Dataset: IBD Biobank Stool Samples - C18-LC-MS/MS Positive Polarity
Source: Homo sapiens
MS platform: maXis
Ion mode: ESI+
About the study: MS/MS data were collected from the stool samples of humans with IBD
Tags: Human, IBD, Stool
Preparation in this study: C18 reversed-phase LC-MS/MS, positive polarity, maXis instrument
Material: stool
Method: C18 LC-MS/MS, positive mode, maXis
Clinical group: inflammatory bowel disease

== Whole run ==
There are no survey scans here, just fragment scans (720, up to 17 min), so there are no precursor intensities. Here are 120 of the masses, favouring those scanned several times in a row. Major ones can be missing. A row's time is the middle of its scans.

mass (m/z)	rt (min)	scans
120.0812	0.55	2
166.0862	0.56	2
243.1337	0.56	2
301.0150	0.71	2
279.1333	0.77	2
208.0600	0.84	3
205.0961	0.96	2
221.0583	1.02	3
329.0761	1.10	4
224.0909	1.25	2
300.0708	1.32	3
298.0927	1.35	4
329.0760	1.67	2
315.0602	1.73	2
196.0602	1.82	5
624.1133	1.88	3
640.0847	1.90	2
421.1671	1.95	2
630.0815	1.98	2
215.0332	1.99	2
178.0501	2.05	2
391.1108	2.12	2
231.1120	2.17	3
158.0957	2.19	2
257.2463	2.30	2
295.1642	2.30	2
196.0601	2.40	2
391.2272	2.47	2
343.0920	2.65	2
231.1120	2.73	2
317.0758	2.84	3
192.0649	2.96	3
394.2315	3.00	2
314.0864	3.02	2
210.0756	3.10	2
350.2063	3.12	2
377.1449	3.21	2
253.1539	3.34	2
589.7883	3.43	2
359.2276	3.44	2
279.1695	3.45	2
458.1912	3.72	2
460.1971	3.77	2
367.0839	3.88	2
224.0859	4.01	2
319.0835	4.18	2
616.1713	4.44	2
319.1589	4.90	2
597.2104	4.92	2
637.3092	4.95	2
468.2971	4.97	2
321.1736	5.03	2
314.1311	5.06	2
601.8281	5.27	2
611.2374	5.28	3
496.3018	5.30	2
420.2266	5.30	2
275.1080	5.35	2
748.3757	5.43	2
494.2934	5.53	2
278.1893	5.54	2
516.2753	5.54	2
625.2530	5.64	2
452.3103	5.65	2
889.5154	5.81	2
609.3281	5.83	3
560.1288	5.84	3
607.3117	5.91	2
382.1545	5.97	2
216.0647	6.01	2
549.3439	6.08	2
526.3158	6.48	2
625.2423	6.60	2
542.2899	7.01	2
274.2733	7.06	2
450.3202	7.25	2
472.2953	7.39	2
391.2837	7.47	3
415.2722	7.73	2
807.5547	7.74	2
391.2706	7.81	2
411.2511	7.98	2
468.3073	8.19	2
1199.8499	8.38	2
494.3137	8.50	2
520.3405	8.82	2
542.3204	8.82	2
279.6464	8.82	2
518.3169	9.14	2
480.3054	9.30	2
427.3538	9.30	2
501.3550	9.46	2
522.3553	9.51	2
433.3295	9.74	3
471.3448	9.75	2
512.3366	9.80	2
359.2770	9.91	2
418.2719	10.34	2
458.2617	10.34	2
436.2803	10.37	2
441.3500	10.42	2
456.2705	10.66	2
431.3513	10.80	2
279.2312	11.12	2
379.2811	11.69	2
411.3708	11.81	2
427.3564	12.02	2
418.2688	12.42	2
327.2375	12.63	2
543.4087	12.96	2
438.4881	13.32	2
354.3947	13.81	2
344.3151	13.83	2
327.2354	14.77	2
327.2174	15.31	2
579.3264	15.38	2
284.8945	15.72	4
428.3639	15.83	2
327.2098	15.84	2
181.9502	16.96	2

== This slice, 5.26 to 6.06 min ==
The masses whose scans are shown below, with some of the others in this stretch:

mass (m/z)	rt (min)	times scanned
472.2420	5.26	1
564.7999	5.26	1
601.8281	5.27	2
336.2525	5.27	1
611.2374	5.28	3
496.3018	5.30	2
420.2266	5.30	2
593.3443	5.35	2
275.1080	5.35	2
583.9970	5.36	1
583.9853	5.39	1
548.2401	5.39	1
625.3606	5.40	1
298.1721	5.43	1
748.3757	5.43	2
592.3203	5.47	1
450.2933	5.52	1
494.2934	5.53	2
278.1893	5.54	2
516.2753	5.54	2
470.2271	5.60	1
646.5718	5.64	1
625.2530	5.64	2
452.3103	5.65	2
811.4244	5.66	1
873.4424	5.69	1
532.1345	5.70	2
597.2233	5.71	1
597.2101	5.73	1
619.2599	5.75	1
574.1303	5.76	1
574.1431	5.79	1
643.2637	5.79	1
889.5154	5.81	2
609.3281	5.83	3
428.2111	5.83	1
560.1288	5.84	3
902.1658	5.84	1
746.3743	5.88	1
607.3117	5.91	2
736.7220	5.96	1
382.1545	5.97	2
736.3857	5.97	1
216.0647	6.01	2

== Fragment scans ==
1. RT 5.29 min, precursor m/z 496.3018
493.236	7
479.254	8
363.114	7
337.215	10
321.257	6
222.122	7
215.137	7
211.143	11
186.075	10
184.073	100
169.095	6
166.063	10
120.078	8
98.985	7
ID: Tentative composition C23H47NO8P+. Class: Glycerophospholipids.
Assigned peaks:
184.073: C5H15NO4P+
166.063: C12H8N+

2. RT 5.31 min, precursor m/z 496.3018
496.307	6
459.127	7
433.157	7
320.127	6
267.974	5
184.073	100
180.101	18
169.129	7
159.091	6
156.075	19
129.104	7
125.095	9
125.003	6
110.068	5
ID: Ion C23H47NO8P+, likely [M+H]+ of C23H46NO8P; structure open. Class: Glycerophospholipids.
Assigned peaks:
496.307: precursor
184.073: C5H15NO4P+
180.101: C10H14NO2+
125.095: C8H13O+

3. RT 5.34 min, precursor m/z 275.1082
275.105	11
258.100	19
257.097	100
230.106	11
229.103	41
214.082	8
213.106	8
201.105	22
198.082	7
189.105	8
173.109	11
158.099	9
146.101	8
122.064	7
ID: Losses from the precursor: H2O to 257.097, CH2O2 to 229.103. No confident formula. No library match.

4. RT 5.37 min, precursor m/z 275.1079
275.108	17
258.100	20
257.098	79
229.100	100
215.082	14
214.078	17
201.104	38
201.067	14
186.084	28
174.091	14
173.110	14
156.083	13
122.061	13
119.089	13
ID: Losses from the precursor: H2O to 257.098. Small ions: 122.061 C7H8NO+. No confident formula. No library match.

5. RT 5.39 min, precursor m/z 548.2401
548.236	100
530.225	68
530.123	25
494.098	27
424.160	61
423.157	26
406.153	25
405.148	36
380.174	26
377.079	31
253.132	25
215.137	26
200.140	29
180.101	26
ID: No confident formula. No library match.

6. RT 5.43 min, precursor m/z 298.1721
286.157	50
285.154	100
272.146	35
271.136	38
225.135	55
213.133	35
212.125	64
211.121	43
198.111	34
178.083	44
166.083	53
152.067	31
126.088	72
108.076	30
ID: No confident formula. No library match.

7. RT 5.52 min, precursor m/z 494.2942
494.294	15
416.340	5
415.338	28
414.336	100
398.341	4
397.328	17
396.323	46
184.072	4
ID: Ion C27H44NO5S+, likely [M+H]+ of C27H43NO5S; structure open.
Assigned peaks:
494.294: precursor
414.336: C27H44NO2+ loss of SO3
398.341: C27H44NO+ loss of O4S
396.323: C27H42NO+ loss of H2O4S

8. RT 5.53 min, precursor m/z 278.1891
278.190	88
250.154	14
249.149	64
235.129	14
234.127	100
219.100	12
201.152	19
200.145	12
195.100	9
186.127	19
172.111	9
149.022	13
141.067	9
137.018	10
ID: The ion is C20H24N+.
Assigned peaks:
278.190: precursor
249.149: C18H19N+•
234.127: C17H16N+ loss of C3H8
186.127: C13H16N+ loss of C7H8
172.111: C12H14N+

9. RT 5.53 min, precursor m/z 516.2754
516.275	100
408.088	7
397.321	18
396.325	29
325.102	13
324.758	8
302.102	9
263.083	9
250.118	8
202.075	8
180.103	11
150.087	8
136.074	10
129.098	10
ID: Comes out with scan 7, and together they fit one molecule, C27H43NO5S, as [M+H]+ there and [M+Na]+ here. So this ion is probably C27H43NNaO5S+.
Assigned peaks:
516.275: precursor
396.325: C25H43NNaO+
302.102: C11H21NNaO5S+
250.118: C15H17NNaO+
150.087: C7H13NNaO+
136.074: C6H11NNaO+

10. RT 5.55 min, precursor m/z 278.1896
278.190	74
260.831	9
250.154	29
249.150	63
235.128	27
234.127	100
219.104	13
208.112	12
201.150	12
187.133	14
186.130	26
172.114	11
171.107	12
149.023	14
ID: The ion is C20H24N+.
Assigned peaks:
278.190: precursor
249.150: C18H19N+•
234.127: C17H16N+ loss of C3H8
208.112: C15H14N+ loss of C5H10
201.150: C14H19N+•
187.133: C13H17N+•

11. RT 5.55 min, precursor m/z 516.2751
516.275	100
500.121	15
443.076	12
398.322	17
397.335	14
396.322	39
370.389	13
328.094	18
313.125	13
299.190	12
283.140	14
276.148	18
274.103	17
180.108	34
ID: Appears at about the same time as scan 7, and together they fit one molecule, C27H43NO5S, as [M+H]+ there and [M+Na]+ here. The ion is then C27H43NNaO5S+.
Assigned peaks:
516.275: precursor
396.322: C25H43NNaO+
328.094: C16H19NNaO3S+
313.125: C16H20NNaO4+•
274.103: C13H17NNaO4+

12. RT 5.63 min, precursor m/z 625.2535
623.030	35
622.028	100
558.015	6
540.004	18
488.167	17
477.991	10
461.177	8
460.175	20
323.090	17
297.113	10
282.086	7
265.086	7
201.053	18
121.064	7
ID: Ion C36H37N2O8+, likely [M+H]+ of C36H36N2O8; structure open. Much of the strong signal is not assigned to this ion.

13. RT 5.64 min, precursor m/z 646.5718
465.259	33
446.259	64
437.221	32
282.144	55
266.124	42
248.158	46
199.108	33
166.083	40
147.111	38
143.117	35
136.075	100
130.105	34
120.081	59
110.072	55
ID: Small ions: 147.111 C6H15N2O2+, 120.081 C8H10N+. Commonly read as 120.081 (phenylalanine immonium), though other structures fit. No confident formula. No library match.

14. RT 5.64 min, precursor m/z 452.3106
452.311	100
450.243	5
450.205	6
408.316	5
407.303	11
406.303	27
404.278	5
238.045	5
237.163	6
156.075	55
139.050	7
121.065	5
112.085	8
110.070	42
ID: Ion C24H42N3O5+, likely [M+H]+ of C24H41N3O5; structure open.
Assigned peaks:
452.311: precursor
406.303: C23H40N3O3+ loss of CH2O2
237.163: C18H21+
156.075: C6H10N3O2+
139.050: C6H7N2O2+
121.065: C8H9O+
110.070: C5H8N3+
Ranked candidates for C24H41N3O5 [M+H]+:
O=C(O)CCCCCCCCCCCCCCCCC(=O)NC(Cc1cnc[nH]1)C(=O)O (in silico): 0.11
not listed: 0.89

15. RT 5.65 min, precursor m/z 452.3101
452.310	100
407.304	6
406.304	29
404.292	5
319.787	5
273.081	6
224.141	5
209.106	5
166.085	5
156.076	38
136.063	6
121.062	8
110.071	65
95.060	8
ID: Tentative composition C24H42N3O5+.
Assigned peaks:
452.310: precursor
406.304: C23H40N3O3+ loss of CH2O2
404.292: C23H38N3O3+ loss of CH4O2
224.141: C16H18N+
209.106: C14H13N2+
166.085: C9H12NO2+
156.076: C6H10N3O2+
121.062: C6H7N3+•
110.071: C5H8N3+
95.060: C5H7N2+
Ranked candidates for C24H41N3O5 [M+H]+:
O=C(O)CCCCCCCCCCCCCCCCC(=O)NC(Cc1cnc[nH]1)C(=O)O (in silico): 0.11
not listed: 0.89

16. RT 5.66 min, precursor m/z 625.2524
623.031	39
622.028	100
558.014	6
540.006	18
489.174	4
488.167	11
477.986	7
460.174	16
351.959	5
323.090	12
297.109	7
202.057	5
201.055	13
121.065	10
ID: Ion C36H37N2O8+, likely [M+H]+ of C36H36N2O8; structure open. Much of the strong signal is not assigned to this ion.

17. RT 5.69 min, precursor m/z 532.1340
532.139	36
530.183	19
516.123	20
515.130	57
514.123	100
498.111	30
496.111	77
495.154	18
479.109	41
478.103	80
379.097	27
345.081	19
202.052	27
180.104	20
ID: Tentative composition C27H22N3O9+.
Assigned peaks:
532.139: precursor
515.130: C27H21N3O8+•
514.123: C27H20N3O8+ loss of H2O
496.111: C27H18N3O7+ loss of 2 H2O
479.109: C24H19N2O9+ loss of C3H3N
478.103: C27H16N3O6+ loss of 3 H2O
379.097: C25H15O4+

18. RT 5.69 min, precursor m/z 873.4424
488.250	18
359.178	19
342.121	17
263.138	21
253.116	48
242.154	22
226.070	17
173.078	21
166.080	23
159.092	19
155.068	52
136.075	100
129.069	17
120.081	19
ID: Small ions: 129.069 C10H9+, 120.081 C8H10N+. Commonly read as 120.081 (phenylalanine immonium), though other structures fit. No confident formula. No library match.

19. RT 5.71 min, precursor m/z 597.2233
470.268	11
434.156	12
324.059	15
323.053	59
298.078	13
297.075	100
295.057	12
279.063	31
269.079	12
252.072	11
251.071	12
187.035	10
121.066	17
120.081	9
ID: [M+H]+ of C34H32N2O8; a weak lead is O=C(C=Cc1cc(O)c2c(c1)C(C(=O)NCCc1ccc(O)cc1)C(c1ccc(O)c(O)c1)O2)NCCc1ccc(O)cc1 or something close to it.
Assigned peaks:
323.053: C18H11O6+
297.075: C17H13O5+
279.063: C17H11O4+
269.079: C16H13O4+
252.072: C8H14NO8+
251.071: C16H11O3+
187.035: C6H7N2O5+
120.081: C8H10N+
Ranked candidates for C34H32N2O8 [M+H]+:
O=C(C=Cc1cc(O)c2c(c1)C(C(=O)NCCc1ccc(O)cc1)C(c1ccc(O)c(O)c1)O2)NCCc1ccc(O)cc1: 0.40
not listed: 0.60

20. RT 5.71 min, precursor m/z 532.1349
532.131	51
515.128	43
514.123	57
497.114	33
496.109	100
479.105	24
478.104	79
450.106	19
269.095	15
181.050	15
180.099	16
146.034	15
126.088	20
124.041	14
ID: Level 4: C26H16F3N7O3 | [M+H]+.
Assigned peaks:
532.131: precursor
515.128: C26H16F3N7O2+•
514.123: C26H15F3N7O2+ loss of H2O
496.109: C26H13F3N7O+ loss of 2 H2O
478.104: C26H11F3N7+ loss of 3 H2O
146.034: C7H4N3O+
124.041: C3H7FNO3+

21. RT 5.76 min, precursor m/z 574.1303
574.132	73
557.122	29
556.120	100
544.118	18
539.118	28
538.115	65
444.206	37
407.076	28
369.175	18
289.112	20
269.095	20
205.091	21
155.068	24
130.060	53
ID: Losses from the precursor: H2O to 556.120, CH2O to 544.118. No confident formula. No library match.

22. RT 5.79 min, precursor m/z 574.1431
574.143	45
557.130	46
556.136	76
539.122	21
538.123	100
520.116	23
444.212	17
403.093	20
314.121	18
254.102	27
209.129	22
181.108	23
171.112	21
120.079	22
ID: Losses from the precursor: 2 H2O to 538.123. No confident formula. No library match.

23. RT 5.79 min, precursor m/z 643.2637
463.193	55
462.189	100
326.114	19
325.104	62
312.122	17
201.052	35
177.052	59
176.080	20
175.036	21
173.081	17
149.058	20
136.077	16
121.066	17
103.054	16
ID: [M+H]+ of C36H38N2O9; a weak lead is Cannabisin E, COc1cc(C(O)C(Oc2ccc(C=CC(=O)NCCc3ccc(O)cc3)cc2OC)C(=O)NCCc2ccc(O)cc2)ccc1O or something close to it.
Assigned peaks:
463.193: C24H31O9+
462.189: C27H28NO6+
326.114: C19H18O5+•
312.122: C18H18NO4+
201.052: C12H9O3+
173.081: C8H13O4+
103.054: C8H7+
Ranked candidates for C36H38N2O9 [M+H]+:
Cannabisin E, COc1cc(C(O)C(Oc2ccc(C=CC(=O)NCCc3ccc(O)cc3)cc2OC)C(=O)NCCc2ccc(O)cc2)ccc1O: 0.35
COc1cc(C=CC(=O)NCCc2ccc(O)cc2)cc(OC(C(=O)NCCc2ccc(O)cc2)C(O)c2ccc(O)c(OC)c2)c1: 0.21
not listed: 0.44

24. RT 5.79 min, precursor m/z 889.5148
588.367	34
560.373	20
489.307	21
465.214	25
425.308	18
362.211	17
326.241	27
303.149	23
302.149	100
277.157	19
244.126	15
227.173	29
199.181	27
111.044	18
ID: Ion C47H69N8O9+, likely [M+H]+ of C47H68N8O9; structure open. Class: Polypeptides.
Assigned peaks:
302.149: C16H20N3O3+
277.157: C20H21O+
244.126: C5H18N5O6+
227.173: C8H19N8+
111.044: C6H7O2+
Ranked candidates for C47H68N8O9 [M+H]+:
CC(C)CC(N)C(=O)NC(CC(C)C)C(=O)NC(C(=O)NC(C(=O)NC(Cc1ccc(O)cc1)C(=O)N1CCCC1C(=O)NC(Cc1c[nH]c2ccccc12)C(=O)O)C(C)C)C(C)C: 0.54
not listed: 0.46

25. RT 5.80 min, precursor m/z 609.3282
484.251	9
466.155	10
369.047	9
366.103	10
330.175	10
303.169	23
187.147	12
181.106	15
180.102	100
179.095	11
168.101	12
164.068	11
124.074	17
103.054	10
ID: Ion C33H45N4O7+, likely [M+H]+ of C33H44N4O7; structure open. Class: Tetrapyrroles and derivatives. A better scan would help confirm this.
Assigned peaks:
466.155: C24H24N3O7+
369.047: C16H9N4O7+
330.175: C15H26N2O6+•
303.169: C17H23N2O3+
187.147: C14H19+
180.102: C10H14NO2+
168.101: C9H14NO2+
124.074: C5H8N4+•
103.054: C8H7+
Ranked candidates for C33H44N4O7 [M+H]+:
CCC1=C(C)C(Cc2[nH]c(Cc3[nH]c(CC4NC(=O)C(C)=C4CCO)c(C)c3CCC(=O)O)c(CCC(=O)O)c2C)NC1=O: 0.25
CC=C1C(=O)NC(Cc2[nH]c(Cc3[nH]c(=CC4NC(=O)C(C)C4CC)c(=CO)c3CCC(=O)O)c(CCC(=O)O)c2C)C1C: 0.03
CCC1C(=O)NC(Cc2[nH]c(Cc3[nH]c(C=C4NC(=O)C(C)C4CC)c(C)c3CCC(=O)O)c(CCC(=O)O)c2C)C1=CO: 0.03
not listed: 0.69

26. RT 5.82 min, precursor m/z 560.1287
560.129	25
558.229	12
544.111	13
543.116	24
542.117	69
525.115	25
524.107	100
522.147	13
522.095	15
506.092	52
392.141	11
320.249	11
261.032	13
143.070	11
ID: Losses from the precursor: H2O to 542.117, 2 H2O to 524.107. Candidate ion formulas, none certain: C28H22N3O10+, score 0.22. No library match.

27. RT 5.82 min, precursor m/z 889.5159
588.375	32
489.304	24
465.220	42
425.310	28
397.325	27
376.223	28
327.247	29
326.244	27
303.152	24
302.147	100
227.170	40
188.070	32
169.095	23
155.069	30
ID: [M+H]+ of C47H68N8O9; a weak lead is CC(C)CC(N)C(=O)NC(CC(C)C)C(=O)NC(C(=O)NC(C(=O)NC(Cc1ccc(O)cc1)C(=O)N1CCCC1C(=O)NC(Cc1c[nH]c2ccccc12)C(=O)O)C(C)C)C(C)C or something close to it. Class: Polypeptides.
Assigned peaks:
326.244: C17H32N3O3+
227.170: C8H19N8+
188.070: C11H10NO2+
155.069: C8H11O3+
Ranked candidates for C47H68N8O9 [M+H]+:
CC(C)CC(N)C(=O)NC(CC(C)C)C(=O)NC(C(=O)NC(C(=O)NC(Cc1ccc(O)cc1)C(=O)N1CCCC1C(=O)NC(Cc1c[nH]c2ccccc12)C(=O)O)C(C)C)C(C)C: 0.24
not listed: 0.76

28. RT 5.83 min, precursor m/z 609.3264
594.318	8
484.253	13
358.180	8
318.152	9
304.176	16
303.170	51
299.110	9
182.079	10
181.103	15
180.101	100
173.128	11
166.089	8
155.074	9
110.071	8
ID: Ion C33H45N4O7+, likely [M+H]+ of C33H44N4O7; structure open. Class: Tetrapyrroles and derivatives. A better scan would help confirm this.
Assigned peaks:
484.253: C27H36N2O6+•
358.180: C24H24NO2+
318.152: C14H24NO7+
303.170: C17H23N2O3+
182.079: C9H12NO3+
180.101: C10H14NO2+
173.128: C8H17N2O2+
110.071: C5H8N3+
Ranked candidates for C33H44N4O7 [M+H]+:
CCC1=C(C)C(Cc2[nH]c(Cc3[nH]c(CC4NC(=O)C(C)=C4CCO)c(C)c3CCC(=O)O)c(CCC(=O)O)c2C)NC1=O: 0.25
CC=C1C(=O)NC(Cc2[nH]c(Cc3[nH]c(=CC4NC(=O)C(C)C4CC)c(=CO)c3CCC(=O)O)c(CCC(=O)O)c2C)C1C: 0.03
CCC1C(=O)NC(Cc2[nH]c(Cc3[nH]c(C=C4NC(=O)C(C)C4CC)c(C)c3CCC(=O)O)c(CCC(=O)O)c2C)C1=CO: 0.03
not listed: 0.69

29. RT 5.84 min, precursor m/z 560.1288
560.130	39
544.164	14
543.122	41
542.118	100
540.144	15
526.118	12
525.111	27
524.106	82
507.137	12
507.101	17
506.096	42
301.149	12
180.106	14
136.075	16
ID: Losses from the precursor: H2O to 542.118, 2 H2O to 524.106, 3 H2O to 506.096. Candidate ion formulas, none certain: C25H23FN3O11+, score 0.20. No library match.

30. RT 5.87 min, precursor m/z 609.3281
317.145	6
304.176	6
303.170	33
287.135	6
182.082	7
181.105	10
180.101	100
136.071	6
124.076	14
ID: Ion C33H45N4O7+, likely [M+H]+ of C33H44N4O7; structure open. Class: Tetrapyrroles and derivatives.
Assigned peaks:
317.145: C12H21N4O6+
303.170: C17H23N2O3+
182.082: C9H12NO3+
180.101: C10H14NO2+
136.071: C3H10N3O3+
124.076: C7H10NO+

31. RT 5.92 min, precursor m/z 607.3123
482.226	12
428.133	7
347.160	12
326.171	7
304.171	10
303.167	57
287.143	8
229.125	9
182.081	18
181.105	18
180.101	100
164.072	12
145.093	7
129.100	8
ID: Ion C33H43N4O7+, likely [M+H]+ of C33H42N4O7; structure open. Class: Tetrapyrroles and derivatives.
Assigned peaks:
482.226: C26H32N3O6+
347.160: C18H23N2O5+
326.171: C15H24N3O5+
287.143: C21H19O+
182.081: C9H12NO3+
180.101: C10H14NO2+

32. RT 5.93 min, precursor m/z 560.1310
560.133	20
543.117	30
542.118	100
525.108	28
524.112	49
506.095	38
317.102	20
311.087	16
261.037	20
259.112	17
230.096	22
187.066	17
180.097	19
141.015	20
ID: Losses from the precursor: H2O to 542.118, 2 H2O to 524.112. Candidate ion formulas, none certain: C25H23FN3O11+, score 0.20. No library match.

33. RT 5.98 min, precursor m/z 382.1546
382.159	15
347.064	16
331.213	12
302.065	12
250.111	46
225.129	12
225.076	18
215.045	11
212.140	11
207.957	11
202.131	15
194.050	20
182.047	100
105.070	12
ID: [M+H]+ of C16H23N5O4S, probably CSc1nc(NCC=C(C)C)c2ncn(C3OC(CO)C(O)C3O)c2n1.
Assigned peaks:
250.111: C11H16N5S+
225.129: C13H21OS+
215.045: C11H7N2O3+
194.050: C7H8N5S+
182.047: C5H12NO4S+
105.070: C8H9+
Ranked candidates for C16H23N5O4S [M+H]+:
CSc1nc(NCC=C(C)C)c2ncn(C3OC(CO)C(O)C3O)c2n1: 0.70
not listed: 0.30

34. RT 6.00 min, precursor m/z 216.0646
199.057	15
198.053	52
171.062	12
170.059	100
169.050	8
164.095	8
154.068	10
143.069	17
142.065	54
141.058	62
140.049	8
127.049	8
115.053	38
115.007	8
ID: Ion C12H10NO3+, likely [M+H]+ of C12H9NO3; structure open.
Assigned peaks:
198.053: C12H8NO2+ loss of H2O
170.059: C11H8NO+ loss of CH2O2
142.065: C10H8N+ loss of C2H2O3
141.058: C10H7N+•
140.049: C10H6N+ loss of C2H4O3
115.053: C9H7+

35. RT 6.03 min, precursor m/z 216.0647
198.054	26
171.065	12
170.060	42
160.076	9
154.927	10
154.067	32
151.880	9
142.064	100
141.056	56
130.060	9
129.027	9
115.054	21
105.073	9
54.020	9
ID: Ion C12H10NO3+, likely [M+H]+ of C12H9NO3; structure open.
Assigned peaks:
198.054: C12H8NO2+ loss of H2O
170.060: C11H8NO+ loss of CH2O2
142.064: C10H8N+ loss of C2H2O3
141.056: C10H7N+•
115.054: C9H7+

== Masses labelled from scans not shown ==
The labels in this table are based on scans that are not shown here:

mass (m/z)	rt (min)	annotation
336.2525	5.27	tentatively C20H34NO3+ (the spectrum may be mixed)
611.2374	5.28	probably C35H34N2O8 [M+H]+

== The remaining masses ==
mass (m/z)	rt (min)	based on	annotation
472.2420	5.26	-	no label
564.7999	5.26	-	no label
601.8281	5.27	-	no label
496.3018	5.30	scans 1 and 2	probably C23H46NO8P [M+H]+
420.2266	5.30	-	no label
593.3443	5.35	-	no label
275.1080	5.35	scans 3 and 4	no label
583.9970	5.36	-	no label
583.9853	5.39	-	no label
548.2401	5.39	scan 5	no label
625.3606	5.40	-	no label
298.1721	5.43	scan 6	no label
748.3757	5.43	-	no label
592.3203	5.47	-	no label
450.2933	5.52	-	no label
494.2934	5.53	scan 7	probably C27H43NO5S [M+H]+
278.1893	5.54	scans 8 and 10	C20H24N+
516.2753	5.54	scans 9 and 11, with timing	probably [M+Na]+ of the molecule that gives 494.2934 (C27H43NO5S)
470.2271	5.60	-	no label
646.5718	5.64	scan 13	no label
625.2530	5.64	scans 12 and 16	probably C36H36N2O8 [M+H]+ (the spectrum may be mixed)
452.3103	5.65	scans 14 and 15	probably C24H41N3O5 [M+H]+
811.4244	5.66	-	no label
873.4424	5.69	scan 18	no label
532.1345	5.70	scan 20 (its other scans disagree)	probably C26H16F3N7O3 [M+H]+
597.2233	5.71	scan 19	tentatively O=C(C=Cc1cc(O)c2c(c1)C(C(=O)NCCc1ccc(O)cc1)C(c1ccc(O)c(O)c1)O2)NCCc1ccc(O)cc1 or an isomer, C34H32N2O8 [M+H]+
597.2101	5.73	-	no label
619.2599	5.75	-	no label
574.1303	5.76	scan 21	no label
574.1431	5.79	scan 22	no label
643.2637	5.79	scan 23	tentatively Cannabisin E or an isomer, C36H38N2O9 [M+H]+
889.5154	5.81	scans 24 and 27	tentatively CC(C)CC(N)C(=O)NC(CC(C)C)C(=O)NC(C(=O)NC(C(=O)NC(Cc1ccc(O)cc1)C(=O)N1CCCC1C(=O)NC(Cc1c[nH]c2ccccc12)C(=O)O)C(C)C)C(C)C or an isomer, C47H68N8O9 [M+H]+
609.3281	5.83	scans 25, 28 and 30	probably C33H44N4O7 [M+H]+
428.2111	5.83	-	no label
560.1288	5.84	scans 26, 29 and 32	no label
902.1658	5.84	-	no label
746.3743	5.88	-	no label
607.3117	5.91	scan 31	probably C33H42N4O7 [M+H]+
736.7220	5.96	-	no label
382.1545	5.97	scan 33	likely CSc1nc(NCC=C(C)C)c2ncn(C3OC(CO)C(O)C3O)c2n1, C16H23N5O4S [M+H]+
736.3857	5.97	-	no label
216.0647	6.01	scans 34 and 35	probably C12H9NO3 [M+H]+

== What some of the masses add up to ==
- At 5.53 min, 2 masses probably come from one molecule, C27H43NO5S: 494.2934 [M+H]+ and 516.2753 [M+Na]+.